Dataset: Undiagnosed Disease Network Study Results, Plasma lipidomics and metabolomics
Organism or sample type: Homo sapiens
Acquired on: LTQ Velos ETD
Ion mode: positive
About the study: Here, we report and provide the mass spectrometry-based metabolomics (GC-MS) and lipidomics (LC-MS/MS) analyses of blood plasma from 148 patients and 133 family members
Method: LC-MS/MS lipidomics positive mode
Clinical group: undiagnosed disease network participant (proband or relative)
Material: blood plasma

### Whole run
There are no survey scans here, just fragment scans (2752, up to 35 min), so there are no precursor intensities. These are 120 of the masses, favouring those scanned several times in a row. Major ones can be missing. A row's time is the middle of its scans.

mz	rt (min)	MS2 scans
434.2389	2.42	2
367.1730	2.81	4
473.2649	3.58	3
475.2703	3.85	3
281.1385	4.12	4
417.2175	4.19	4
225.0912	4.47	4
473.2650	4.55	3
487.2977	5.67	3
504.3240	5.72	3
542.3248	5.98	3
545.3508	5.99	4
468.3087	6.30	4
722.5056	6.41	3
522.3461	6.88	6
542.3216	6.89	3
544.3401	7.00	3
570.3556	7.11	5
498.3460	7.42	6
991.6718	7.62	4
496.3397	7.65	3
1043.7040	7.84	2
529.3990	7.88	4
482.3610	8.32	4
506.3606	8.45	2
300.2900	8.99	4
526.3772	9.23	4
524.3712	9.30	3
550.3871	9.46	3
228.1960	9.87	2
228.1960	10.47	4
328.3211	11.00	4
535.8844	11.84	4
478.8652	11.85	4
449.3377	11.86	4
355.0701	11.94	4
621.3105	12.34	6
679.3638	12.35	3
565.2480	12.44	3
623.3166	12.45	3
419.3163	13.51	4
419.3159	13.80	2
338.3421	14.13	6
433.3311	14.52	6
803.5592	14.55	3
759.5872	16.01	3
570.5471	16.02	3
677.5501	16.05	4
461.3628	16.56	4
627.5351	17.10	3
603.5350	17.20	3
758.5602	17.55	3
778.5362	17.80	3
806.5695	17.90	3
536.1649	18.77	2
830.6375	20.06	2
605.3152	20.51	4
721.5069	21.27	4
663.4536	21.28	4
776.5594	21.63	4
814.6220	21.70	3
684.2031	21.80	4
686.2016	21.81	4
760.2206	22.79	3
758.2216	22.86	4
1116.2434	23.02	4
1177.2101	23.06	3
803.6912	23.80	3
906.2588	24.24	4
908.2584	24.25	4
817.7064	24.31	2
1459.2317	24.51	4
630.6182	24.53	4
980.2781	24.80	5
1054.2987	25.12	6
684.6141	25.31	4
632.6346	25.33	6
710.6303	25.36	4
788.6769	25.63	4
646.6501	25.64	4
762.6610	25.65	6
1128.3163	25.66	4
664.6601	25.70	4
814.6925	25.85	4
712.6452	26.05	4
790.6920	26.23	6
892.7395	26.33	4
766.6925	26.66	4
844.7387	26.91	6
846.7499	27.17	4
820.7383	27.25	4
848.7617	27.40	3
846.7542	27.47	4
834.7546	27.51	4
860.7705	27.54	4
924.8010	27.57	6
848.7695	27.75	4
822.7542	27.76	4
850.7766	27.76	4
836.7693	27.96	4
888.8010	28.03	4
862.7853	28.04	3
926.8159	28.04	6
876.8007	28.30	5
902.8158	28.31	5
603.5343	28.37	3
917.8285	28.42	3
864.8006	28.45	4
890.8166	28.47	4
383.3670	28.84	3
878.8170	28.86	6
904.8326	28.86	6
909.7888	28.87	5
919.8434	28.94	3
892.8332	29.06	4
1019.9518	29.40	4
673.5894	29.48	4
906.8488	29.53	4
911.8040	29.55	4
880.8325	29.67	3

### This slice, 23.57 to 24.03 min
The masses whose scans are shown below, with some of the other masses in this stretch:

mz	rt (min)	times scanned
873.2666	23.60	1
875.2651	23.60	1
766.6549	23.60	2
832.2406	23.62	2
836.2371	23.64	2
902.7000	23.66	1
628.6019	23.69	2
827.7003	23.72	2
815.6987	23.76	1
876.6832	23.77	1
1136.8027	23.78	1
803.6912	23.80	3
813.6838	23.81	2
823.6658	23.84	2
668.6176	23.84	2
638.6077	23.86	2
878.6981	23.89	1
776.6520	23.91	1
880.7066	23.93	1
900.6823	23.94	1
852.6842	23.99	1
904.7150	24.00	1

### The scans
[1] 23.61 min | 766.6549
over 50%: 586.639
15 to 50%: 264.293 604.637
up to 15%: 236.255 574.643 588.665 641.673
Likely formula C46H89NO8 ([M+H-H2O]+, ion C46H88NO7+). This scan alone may not settle the call. Estimated probability 0.92.

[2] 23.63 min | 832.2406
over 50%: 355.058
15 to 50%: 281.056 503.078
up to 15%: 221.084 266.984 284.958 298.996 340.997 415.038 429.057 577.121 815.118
Reads as siloxane background ion. This scan alone may not settle the call. Estimated probability 0.93.

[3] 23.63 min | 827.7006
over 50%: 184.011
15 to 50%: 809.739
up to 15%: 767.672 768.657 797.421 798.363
Best ion formula, uncertain: C48H96N2O6P+. This scan alone may not settle the call.

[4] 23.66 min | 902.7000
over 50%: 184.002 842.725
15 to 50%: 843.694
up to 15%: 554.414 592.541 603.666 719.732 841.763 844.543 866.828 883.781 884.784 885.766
Probably PC O-46:7, C54H96NO7P, as [M+H]+. This scan alone may not settle the call. Estimated probability 0.70.
Peak formulas, by exact mass:
m/z 592.541 C34H75NO4P+

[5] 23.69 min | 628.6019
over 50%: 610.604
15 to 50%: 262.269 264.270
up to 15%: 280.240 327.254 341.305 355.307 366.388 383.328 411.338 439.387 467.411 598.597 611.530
Ion formula C42H78NO2+; adduct and structure open. This scan alone may not settle the call. Some main peaks are unassigned, so the spectrum may be mixed.

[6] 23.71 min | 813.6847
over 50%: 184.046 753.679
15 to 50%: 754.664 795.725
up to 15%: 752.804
Best ion formula, uncertain: C47H94N2O6P+. This scan alone may not settle the call.

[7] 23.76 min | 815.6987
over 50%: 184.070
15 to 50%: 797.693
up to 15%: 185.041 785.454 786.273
Best ion formula, uncertain: C47H96N2O6P+. This scan alone may not settle the call.

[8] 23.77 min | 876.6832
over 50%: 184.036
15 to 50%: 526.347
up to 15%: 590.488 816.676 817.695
Best ion formula, uncertain: C52H95NO7P+. This scan alone may not settle the call.

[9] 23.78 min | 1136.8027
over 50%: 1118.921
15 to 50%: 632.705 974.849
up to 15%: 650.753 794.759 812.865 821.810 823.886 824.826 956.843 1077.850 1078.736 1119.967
Best ion formula, uncertain: C60H114NO18+. This scan alone may not settle the call. Some main peaks are unassigned, so the spectrum may be mixed.

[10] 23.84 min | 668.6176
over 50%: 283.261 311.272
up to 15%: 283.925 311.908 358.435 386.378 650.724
Best ion formula, uncertain: C41H82NO5+. This scan alone may not settle the call.

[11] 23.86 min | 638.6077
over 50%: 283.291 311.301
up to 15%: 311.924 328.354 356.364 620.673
Best ion formula, uncertain: C40H80NO4+. This scan alone may not settle the call. Some main peaks are unassigned, so the spectrum may be mixed.

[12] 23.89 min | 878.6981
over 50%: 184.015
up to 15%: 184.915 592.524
Best ion formula, uncertain: C52H97NO7P+. This scan alone may not settle the call. Estimated probability 0.81.

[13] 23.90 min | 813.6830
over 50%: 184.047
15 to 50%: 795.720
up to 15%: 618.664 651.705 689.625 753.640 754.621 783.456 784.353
Best ion formula, uncertain: C47H94N2O6P+. This scan alone may not settle the call.

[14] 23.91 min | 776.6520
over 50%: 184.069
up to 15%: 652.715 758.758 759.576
Best ion formula, uncertain: C44H91NO7P+.

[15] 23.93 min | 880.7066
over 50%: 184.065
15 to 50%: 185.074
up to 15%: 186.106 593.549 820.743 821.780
Best ion formula, uncertain: C52H97NO7P+. The selected precursor is its M+2 isotope peak. Estimated probability 0.64.

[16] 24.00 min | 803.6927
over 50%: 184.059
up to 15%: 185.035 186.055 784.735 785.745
Best ion formula, uncertain: C46H94N2O6P+. The selected precursor is its M+2 isotope peak.

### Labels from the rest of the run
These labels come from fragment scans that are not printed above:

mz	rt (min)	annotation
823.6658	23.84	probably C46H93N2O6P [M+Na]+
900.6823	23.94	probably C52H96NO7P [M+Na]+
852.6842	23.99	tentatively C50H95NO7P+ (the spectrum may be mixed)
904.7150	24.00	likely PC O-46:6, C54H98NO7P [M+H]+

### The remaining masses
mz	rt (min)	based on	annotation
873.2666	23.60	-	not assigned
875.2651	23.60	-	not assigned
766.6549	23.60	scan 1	probably C46H89NO8 [M+H-H2O]+
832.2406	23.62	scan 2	probably a siloxane background ion
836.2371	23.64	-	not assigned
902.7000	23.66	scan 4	likely PC O-46:7, C54H96NO7P [M+H]+
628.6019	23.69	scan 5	probably C42H78NO2+ (the spectrum may be mixed)
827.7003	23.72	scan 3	tentatively C48H96N2O6P+
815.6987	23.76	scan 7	tentatively C47H96N2O6P+
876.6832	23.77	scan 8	tentatively C52H95NO7P+
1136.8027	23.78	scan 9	tentatively C60H114NO18+ (the spectrum may be mixed)
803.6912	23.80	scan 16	perhaps an isotope peak of C46H94N2O6P+
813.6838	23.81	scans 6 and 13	tentatively C47H94N2O6P+
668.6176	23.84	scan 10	tentatively C41H82NO5+
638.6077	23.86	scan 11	tentatively C40H80NO4+ (the spectrum may be mixed)
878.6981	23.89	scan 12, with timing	probably [M+H]+ of the molecule that gives 900.6823 (C52H96NO7P)
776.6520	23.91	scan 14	tentatively C44H91NO7P+
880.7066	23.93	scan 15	perhaps an isotope peak of C52H97NO7P+

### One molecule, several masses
- At 23.94 min, 2 masses probably come from one molecule, C52H96NO7P: 900.6823 [M+Na]+ and 878.6981 [M+H]+.